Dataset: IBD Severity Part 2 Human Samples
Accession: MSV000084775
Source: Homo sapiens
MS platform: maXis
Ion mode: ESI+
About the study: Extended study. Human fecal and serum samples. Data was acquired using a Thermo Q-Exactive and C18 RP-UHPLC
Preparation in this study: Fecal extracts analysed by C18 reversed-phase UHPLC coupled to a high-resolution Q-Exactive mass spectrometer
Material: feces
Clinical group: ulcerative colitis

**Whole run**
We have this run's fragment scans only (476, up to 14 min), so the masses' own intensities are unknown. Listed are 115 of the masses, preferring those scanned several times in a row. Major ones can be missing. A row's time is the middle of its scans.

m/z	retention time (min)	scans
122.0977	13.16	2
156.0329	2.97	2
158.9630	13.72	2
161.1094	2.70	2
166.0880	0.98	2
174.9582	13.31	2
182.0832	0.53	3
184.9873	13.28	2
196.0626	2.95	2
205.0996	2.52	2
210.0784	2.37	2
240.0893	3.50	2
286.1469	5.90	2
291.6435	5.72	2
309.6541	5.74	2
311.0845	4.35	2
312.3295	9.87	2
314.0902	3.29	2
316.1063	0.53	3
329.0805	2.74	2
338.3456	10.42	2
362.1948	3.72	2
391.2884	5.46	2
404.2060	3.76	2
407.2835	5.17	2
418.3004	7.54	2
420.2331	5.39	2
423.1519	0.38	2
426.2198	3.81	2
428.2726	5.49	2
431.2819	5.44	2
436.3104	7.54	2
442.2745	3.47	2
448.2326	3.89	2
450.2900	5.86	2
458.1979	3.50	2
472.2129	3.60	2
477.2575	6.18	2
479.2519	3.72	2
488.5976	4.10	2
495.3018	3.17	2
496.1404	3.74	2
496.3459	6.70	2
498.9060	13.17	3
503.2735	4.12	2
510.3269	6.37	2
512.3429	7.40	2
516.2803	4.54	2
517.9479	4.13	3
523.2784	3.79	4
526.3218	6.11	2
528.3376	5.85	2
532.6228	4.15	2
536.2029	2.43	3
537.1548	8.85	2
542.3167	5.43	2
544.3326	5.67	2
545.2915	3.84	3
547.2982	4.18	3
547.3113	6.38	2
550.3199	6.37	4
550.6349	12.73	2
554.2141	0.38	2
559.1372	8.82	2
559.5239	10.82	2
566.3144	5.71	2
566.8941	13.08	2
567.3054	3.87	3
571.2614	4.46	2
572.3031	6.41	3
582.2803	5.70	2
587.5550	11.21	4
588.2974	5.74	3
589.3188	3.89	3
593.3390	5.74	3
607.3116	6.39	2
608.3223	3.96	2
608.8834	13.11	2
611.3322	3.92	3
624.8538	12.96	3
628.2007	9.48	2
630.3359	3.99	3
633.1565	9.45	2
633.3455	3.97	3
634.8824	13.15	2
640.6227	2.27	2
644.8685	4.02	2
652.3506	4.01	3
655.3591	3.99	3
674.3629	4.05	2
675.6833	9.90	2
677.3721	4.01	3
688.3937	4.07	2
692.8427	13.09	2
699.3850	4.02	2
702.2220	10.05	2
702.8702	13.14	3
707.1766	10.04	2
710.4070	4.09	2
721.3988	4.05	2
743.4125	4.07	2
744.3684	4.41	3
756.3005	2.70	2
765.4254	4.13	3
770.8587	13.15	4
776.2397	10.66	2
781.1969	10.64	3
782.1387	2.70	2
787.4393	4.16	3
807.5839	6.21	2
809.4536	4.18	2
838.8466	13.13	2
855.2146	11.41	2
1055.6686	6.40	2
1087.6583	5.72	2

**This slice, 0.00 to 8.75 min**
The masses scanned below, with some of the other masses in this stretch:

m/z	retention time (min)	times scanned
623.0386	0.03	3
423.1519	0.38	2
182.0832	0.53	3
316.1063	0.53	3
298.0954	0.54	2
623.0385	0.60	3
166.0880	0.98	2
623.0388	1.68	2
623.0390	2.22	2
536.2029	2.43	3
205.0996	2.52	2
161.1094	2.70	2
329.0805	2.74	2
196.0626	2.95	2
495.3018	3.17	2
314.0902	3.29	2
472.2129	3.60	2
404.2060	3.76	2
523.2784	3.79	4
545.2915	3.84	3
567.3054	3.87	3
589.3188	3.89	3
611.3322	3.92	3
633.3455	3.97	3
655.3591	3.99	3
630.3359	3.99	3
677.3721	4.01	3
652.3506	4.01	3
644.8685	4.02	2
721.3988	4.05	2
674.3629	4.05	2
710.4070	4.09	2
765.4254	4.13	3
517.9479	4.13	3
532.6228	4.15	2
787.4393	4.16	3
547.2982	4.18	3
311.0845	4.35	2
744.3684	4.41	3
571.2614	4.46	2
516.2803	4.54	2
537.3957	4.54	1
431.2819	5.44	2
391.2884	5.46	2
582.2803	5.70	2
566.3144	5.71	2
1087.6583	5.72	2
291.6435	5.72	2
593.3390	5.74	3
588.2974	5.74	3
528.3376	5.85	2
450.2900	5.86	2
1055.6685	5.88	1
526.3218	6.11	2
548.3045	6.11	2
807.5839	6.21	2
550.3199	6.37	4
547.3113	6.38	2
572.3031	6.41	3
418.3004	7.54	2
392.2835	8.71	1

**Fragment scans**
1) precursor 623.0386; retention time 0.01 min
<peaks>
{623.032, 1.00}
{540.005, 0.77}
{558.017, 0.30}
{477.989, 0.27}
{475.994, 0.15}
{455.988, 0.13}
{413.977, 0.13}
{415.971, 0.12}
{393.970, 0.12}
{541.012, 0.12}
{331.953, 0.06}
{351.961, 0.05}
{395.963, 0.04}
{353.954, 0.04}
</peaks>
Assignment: Reads as inorganic or metal-containing ion. This scan alone may not settle the call. Confidence 0.78.

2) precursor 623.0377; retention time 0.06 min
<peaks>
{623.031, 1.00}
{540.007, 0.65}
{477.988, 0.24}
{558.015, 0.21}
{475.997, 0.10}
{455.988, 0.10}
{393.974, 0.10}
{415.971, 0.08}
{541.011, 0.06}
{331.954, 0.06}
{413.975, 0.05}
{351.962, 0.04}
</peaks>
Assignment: Reads as inorganic or metal-containing ion. This scan alone may not settle the call. Confidence 0.78.

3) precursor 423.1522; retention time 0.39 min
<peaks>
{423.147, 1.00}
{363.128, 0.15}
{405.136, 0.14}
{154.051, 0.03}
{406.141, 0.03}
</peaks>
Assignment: Neutral losses: H2O to 405.136, C2H4O2 to 363.128. Ion C15H28NaO12+, likely [M+Na]+ of C15H28O12; structure open. This scan alone may not settle the call. Confidence 0.87.

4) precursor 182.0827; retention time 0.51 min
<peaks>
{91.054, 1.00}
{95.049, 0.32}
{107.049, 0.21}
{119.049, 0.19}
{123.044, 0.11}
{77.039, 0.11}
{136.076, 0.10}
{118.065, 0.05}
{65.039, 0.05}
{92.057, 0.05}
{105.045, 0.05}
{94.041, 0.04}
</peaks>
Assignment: Neutral losses: CH2O2 to 136.076, C2H5NO2 to 107.049. Assigned product ions: 95.049 C6H7O+, 91.054 C7H7+. [M+H]+ of C9H11NO3; best candidate, uncertain: Tyrosine, NC(Cc1ccc(O)cc1)C(=O)O. Confidence 0.63. Likely class: Carboxylic acids and derivatives.
Possible structures for C9H11NO3 [M+H]+ (probability):
Tyrosine, NC(Cc1ccc(O)cc1)C(=O)O 0.63
other 0.37

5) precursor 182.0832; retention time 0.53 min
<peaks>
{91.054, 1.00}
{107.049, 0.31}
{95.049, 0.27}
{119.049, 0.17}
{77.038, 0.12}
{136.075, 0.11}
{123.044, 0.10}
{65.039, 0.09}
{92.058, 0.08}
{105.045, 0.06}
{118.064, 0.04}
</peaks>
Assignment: Neutral losses: CH2O2 to 136.075, C2H5NO2 to 107.049. Fragment formulas: 107.049 C7H7O+, 95.049 C6H7O+, 91.054 C7H7+. [M+H]+ of C9H11NO3; best candidate, uncertain: Tyrosine, NC(Cc1ccc(O)cc1)C(=O)O. Confidence 0.63. Likely class: Carboxylic acids and derivatives.
Possible structures for C9H11NO3 [M+H]+ (probability):
Tyrosine, NC(Cc1ccc(O)cc1)C(=O)O 0.63
other 0.37

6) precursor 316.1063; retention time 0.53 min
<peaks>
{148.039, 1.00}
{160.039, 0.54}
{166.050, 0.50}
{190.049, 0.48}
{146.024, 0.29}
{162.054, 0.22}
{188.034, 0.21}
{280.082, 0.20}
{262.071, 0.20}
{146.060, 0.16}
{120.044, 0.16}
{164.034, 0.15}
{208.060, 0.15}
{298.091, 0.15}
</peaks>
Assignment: Probably not a sample metabolite as such: calcium adduct ion, CaC12H22NO6+. Confidence 0.64.

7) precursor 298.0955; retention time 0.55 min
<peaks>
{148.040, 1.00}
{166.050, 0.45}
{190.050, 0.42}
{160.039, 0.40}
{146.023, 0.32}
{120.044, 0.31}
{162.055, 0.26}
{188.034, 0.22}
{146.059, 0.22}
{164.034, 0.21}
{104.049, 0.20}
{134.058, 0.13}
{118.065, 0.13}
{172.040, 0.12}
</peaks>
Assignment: Probably not a sample metabolite as such: calcium adduct ion, CaC12H20NO5+. Confidence 0.56.

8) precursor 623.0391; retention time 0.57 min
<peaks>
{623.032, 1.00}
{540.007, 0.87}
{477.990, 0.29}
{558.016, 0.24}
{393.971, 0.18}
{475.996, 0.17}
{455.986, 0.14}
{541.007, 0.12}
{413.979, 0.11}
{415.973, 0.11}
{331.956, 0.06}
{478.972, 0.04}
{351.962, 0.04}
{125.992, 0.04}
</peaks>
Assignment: Reads as inorganic or metal-containing ion. This scan alone may not settle the call. Confidence 0.78.

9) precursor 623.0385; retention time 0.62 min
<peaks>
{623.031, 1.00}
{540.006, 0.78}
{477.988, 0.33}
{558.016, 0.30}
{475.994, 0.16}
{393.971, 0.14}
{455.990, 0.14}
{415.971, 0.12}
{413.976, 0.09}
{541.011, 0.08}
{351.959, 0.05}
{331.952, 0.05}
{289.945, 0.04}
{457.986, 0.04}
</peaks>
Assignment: Reads as inorganic or metal-containing ion. This scan alone may not settle the call. Confidence 0.77.

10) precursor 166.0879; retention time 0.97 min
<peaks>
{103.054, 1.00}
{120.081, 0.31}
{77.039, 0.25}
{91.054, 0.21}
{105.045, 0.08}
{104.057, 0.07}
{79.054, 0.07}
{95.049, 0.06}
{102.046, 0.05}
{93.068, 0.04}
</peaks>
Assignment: Neutral losses: CH2O2 to 120.081, C2H5NO2 to 91.054. Assigned ions: 120.081 C8H10N+, 103.054 C8H7+, 77.039 C6H5+. [M+H]+ of C9H11NO2; best candidate, uncertain: Phenylalanine, NC(Cc1ccccc1)C(=O)O. Confidence 0.68.
Possible structures for C9H11NO2 [M+H]+ (probability):
Phenylalanine, NC(Cc1ccccc1)C(=O)O 0.68
other 0.32

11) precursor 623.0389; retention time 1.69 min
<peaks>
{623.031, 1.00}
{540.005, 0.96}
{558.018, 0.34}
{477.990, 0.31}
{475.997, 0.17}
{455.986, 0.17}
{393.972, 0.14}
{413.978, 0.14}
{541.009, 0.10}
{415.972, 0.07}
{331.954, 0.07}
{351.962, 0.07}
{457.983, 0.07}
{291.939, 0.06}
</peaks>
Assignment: Reads as inorganic or metal-containing ion. This scan alone may not settle the call. Confidence 0.78.

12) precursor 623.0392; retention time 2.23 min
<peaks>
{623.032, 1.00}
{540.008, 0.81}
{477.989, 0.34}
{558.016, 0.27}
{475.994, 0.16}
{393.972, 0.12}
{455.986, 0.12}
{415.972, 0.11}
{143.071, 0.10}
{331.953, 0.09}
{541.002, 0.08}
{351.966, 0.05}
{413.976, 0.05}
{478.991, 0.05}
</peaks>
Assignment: Reads as inorganic or metal-containing ion. This scan alone may not settle the call. Confidence 0.78.

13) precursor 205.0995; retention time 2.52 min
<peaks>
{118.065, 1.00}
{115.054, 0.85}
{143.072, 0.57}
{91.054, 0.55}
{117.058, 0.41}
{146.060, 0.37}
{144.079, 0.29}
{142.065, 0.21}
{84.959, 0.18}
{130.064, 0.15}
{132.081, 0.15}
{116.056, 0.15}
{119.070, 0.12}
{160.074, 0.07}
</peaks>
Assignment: Fragments: 118.065 C8H8N+, 115.054 C9H7+. [M+H]+ of C11H12N2O2; best candidate, uncertain: Tryptophan, NC(Cc1c[nH]c2ccccc12)C(=O)O. Confidence 0.51.
Possible structures for C11H12N2O2 [M+H]+ (probability):
Tryptophan, NC(Cc1c[nH]c2ccccc12)C(=O)O 0.51
other 0.49

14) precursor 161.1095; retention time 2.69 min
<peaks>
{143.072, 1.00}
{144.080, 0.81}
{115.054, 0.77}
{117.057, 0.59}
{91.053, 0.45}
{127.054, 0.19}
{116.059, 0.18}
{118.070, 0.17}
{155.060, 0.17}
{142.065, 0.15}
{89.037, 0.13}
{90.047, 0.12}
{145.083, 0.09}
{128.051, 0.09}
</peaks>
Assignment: Neutral losses: NH3 to 144.080. Likely Tryptamine, NCCc1c[nH]c2ccccc12 (C10H12N2, [M+H]+). Confidence 0.76. Likely class: Indoles and derivatives. This scan alone may not settle the call.
Possible structures for C10H12N2 [M+H]+ (probability):
Tryptamine, NCCc1c[nH]c2ccccc12 0.76
other 0.24

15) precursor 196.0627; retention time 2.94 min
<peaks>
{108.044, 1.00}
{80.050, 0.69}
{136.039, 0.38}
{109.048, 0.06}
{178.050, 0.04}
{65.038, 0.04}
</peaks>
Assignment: Neutral losses: C2H4O2 to 136.039. Ion formula probably C9H10NO4+. Another ion of the same compound would help confirm this. Confidence 0.64.

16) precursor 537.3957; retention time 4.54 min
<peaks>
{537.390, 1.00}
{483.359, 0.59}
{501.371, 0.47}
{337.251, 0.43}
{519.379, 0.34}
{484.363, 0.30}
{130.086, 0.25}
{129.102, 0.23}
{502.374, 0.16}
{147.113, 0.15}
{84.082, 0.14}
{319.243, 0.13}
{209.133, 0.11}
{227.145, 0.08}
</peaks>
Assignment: Neutral losses: H2O to 519.379, 2 H2O to 501.371, 3 H2O to 483.359. Assigned ions: 519.379 C30H51N2O5+, 501.371 C30H49N2O4+, 484.363 C27H50NO6+, 483.359 C30H47N2O3+, 130.086 C6H12NO2+, 129.102 C6H13N2O+. [M+H]+ of C30H52N2O6; best candidate, uncertain: Lys-CA, CC(CCC(=O)NC(CCCCN)C(=O)O)C1CCC2C3C(O)CC4CC(O)CCC4(C)C3CC(O)C12C. Confidence 0.55. Likely class: Steroids and steroid derivatives.
Possible structures for C30H52N2O6 [M+H]+ (probability):
Lys-CA, CC(CCC(=O)NC(CCCCN)C(=O)O)C1CCC2C3C(O)CC4CC(O)CCC4(C)C3CC(O)C12C 0.55
other 0.45

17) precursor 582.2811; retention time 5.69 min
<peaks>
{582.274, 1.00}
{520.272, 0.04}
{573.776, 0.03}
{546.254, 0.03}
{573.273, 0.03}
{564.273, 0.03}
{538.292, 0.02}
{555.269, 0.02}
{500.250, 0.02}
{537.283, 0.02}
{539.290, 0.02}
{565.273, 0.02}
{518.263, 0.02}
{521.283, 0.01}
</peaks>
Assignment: Neutral losses: HCN to 555.269, 2 H2O to 546.254, CH2O2 + H2O to 518.263. Ion formula probably C31H45KNO7+. Another ion of the same compound would help confirm this.

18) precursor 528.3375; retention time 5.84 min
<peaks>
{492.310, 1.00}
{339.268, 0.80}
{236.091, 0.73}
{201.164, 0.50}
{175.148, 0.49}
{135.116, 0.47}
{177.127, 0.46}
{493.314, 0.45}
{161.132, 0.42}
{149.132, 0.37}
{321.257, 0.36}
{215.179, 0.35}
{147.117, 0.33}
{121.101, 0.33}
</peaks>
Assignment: Neutral losses: 2 H2O to 492.310. Assigned ions: 492.310 C31H42NO4+, 339.268 C24H35O+. [M+H]+ of C31H45NO6; a weak lead is CC(CCC(=O)Nc1ccc(O)c(C(=O)O)c1)C1CCC2C3C(O)CC4CC(O)CCC4(C)C3CCC12C or something close to it. Confidence 0.51. Likely class: Steroids and steroid derivatives.
Possible structures for C31H45NO6 [M+H]+ (probability):
CC(CCC(=O)Nc1ccc(O)c(C(=O)O)c1)C1CCC2C3C(O)CC4CC(O)CCC4(C)C3CCC12C 0.38
other 0.62

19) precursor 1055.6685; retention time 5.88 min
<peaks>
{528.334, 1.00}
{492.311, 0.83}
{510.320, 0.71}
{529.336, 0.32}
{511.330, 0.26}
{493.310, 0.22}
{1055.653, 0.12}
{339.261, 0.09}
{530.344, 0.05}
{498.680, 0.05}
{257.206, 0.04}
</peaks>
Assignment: Appears at about the same time as scan 18, and together they fit one molecule, C31H45NO6, as [M+H]+ there and [2M+H]+ here. So this ion is probably C62H91N2O12+.
Possible structures for C31H45NO6 [2M+H]+ (probability):
CC(CCC(=O)Nc1ccc(O)c(C(=O)O)c1)C1CCC2C3C(O)CC4CC(O)CCC4(C)C3CCC12C 0.12
CC(CCC(=O)Nc1ccc(O)c(C(=O)O)c1)C1CCC2C3CCC4CC(O)CCC4(C)C3CC(O)C12C (in silico) 0.10
CC(C(CC(=O)O)OC(=O)c1cc(N)ccc1O)C1CCC2C3C(O)CC4CCCCC4(C)C3CCC12C 0.04
other 0.74

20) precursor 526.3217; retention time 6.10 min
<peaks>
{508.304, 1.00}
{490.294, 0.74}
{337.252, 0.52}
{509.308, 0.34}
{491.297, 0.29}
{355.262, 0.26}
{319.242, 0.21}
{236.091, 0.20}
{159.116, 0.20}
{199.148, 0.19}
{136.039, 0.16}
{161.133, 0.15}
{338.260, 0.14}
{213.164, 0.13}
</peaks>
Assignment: Neutral losses: H2O to 508.304, 2 H2O to 490.294. Ion formula probably C31H44NO6+. Confidence 0.68. Likely class: Steroids and steroid derivatives.
Possible structures for C31H43NO6 [M+H]+ (probability):
CC(CCC(=O)Nc1ccc(O)c(C(=O)O)c1)C1CCC2C3C(O)CC4CC(=O)CCC4(C)C3CCC12C (in silico) 0.17
other 0.83

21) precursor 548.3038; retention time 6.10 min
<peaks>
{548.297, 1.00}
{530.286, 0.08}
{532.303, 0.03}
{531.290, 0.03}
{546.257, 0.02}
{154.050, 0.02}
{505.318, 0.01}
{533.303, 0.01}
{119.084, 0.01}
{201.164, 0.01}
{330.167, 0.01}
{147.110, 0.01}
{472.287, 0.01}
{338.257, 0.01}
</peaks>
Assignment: Neutral losses: H2O to 530.286. [M+H]+ of C33H41NO6; a weak lead is Prostaglandin E2 p-benzamidophenyl ester, CCCCCC(O)C=CC1C(O)CC(=O)C1CC=CCCCC(=O)Oc1ccc(NC(=O)c2ccccc2)cc1 or something close to it. Confidence 0.52.
Possible structures for C33H41NO6 [M+H]+ (probability):
Prostaglandin E2 p-benzamidophenyl ester, CCCCCC(O)C=CC1C(O)CC(=O)C1CC=CCCCC(=O)Oc1ccc(NC(=O)c2ccccc2)cc1 0.44
other 0.56

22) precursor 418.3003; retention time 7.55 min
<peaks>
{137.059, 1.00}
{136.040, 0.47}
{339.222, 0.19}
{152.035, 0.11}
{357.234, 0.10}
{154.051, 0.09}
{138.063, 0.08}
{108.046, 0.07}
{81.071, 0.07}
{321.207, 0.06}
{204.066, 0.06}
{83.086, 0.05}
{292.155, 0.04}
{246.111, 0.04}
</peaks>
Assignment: Ion formula probably C25H40NO4+. Another ion of the same compound would help confirm this. Confidence 0.63.

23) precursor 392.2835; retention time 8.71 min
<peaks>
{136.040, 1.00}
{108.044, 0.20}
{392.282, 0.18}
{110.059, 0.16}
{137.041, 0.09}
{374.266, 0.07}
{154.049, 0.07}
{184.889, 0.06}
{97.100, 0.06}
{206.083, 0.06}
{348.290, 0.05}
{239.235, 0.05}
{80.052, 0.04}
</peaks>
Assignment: Assigned product ions: 136.040 C7H6NO2+, 110.059 C6H8NO+, 108.044 C6H6NO+. Likely 5-(hexadecanoylamino)-2-hydroxybenzoic acid, CCCCCCCCCCCCCCCC(=O)Nc1ccc(O)c(C(=O)O)c1 or a close isomer (C23H37NO4, [M+H]+). Confidence 0.74. Likely class: Benzene and substituted derivatives.

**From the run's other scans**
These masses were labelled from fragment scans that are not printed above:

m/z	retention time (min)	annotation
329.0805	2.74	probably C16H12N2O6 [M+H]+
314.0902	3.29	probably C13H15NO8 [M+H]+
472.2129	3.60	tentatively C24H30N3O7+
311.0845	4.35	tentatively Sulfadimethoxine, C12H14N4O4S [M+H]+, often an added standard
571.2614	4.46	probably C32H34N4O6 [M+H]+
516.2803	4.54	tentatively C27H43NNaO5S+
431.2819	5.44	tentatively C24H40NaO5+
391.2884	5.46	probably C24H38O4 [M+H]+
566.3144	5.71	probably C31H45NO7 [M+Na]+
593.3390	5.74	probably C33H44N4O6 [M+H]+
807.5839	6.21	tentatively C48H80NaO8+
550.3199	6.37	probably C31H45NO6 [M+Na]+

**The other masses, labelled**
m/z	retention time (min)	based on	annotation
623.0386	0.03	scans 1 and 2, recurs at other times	probably an inorganic or metal-containing ion (perhaps background, or a peak's tail)
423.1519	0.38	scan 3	probably C15H28O12 [M+Na]+
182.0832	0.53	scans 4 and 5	tentatively Tyrosine, C9H11NO3 [M+H]+
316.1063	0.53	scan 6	probably a calcium adduct ion
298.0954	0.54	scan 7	probably a calcium adduct ion
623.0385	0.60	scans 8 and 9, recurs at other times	probably an inorganic or metal-containing ion (perhaps background, or a peak's tail)
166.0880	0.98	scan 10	tentatively Phenylalanine, C9H11NO2 [M+H]+
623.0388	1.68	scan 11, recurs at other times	probably an inorganic or metal-containing ion (perhaps background, or a peak's tail)
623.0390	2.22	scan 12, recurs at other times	probably an inorganic or metal-containing ion (perhaps background, or a peak's tail)
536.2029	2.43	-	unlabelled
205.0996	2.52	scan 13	tentatively Tryptophan, C11H12N2O2 [M+H]+
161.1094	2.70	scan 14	likely Tryptamine, C10H12N2 [M+H]+
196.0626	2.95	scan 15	tentatively C9H10NO4+
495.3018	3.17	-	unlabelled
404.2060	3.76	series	likely an ethoxylated polymer, one of a series 44.026 Da apart in neutral mass
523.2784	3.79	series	likely an ethoxylated polymer, one of a series 44.026 Da apart in neutral mass
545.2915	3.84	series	likely an ethoxylated polymer, one of a series 44.026 Da apart in neutral mass
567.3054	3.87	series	likely an ethoxylated polymer, one of a series 44.026 Da apart in neutral mass
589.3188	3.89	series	likely an ethoxylated polymer, one of a series 44.026 Da apart in neutral mass
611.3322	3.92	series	likely an ethoxylated polymer, one of a series 44.026 Da apart in neutral mass
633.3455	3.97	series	likely an ethoxylated polymer, one of a series 44.026 Da apart in neutral mass
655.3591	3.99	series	likely an ethoxylated polymer, one of a series 44.026 Da apart in neutral mass
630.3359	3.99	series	likely an ethoxylated polymer, one of a series 44.026 Da apart in neutral mass
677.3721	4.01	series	likely an ethoxylated polymer, one of a series 44.026 Da apart in neutral mass
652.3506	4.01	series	likely an ethoxylated polymer, one of a series 44.026 Da apart in neutral mass
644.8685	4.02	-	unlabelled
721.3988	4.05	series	likely an ethoxylated polymer, one of a series 44.026 Da apart in neutral mass
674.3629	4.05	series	likely an ethoxylated polymer, one of a series 44.026 Da apart in neutral mass
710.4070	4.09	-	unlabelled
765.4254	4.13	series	likely an ethoxylated polymer, one of a series 44.026 Da apart in neutral mass
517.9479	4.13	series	likely an ethoxylated polymer, one of a series 44.026 Da apart in neutral mass
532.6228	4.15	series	likely an ethoxylated polymer, one of a series 44.026 Da apart in neutral mass
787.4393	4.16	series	likely an ethoxylated polymer, one of a series 44.026 Da apart in neutral mass
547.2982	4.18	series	likely an ethoxylated polymer, one of a series 44.026 Da apart in neutral mass
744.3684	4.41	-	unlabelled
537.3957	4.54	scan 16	tentatively Lys-CA, C30H52N2O6 [M+H]+
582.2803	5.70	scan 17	tentatively C31H45KNO7+
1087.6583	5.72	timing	probably [2M+H]+ of the molecule that gives 566.3144 (C31H45NO7)
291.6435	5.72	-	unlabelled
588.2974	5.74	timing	probably [M+2Na-H]+ of the molecule that gives 566.3144 (C31H45NO7)
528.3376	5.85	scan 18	tentatively CC(CCC(=O)Nc1ccc(O)c(C(=O)O)c1)C1CCC2C3C(O)CC4CC(O)CCC4(C)C3CCC12C or an isomer, C31H45NO6 [M+H]+
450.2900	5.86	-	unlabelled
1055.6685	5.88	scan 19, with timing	probably [2M+H]+ of the molecule that gives 528.3376 (C31H45NO6)
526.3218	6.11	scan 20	tentatively C31H44NO6+
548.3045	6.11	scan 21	tentatively Prostaglandin E2 p-benzamidophenyl ester or an isomer, C33H41NO6 [M+H]+
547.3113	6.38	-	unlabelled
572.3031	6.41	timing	probably [M+2Na-H]+ of the molecule that gives 550.3199 (C31H45NO6)
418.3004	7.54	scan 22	tentatively C25H40NO4+
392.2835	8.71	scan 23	likely 5-(hexadecanoylamino)-2-hydroxybenzoic acid or an isomer, C23H37NO4 [M+H]+

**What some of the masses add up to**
- At 5.71 min, 3 masses probably come from one molecule, C31H45NO7: 566.3144 [M+Na]+, 588.2974 [M+2Na-H]+ and 1087.6583 [2M+H]+.
- At 5.85 min, 2 masses probably come from one molecule, tentatively CC(CCC(=O)Nc1ccc(O)c(C(=O)O)c1)C1CCC2C3C(O)CC4CC(O)CCC4(C)C3CCC12C or an isomer (C31H45NO6): 528.3376 [M+H]+ and 1055.6685 [2M+H]+.
- At 6.37 min, 2 masses probably come from one molecule, C31H45NO6: 550.3199 [M+Na]+ and 572.3031 [M+2Na-H]+.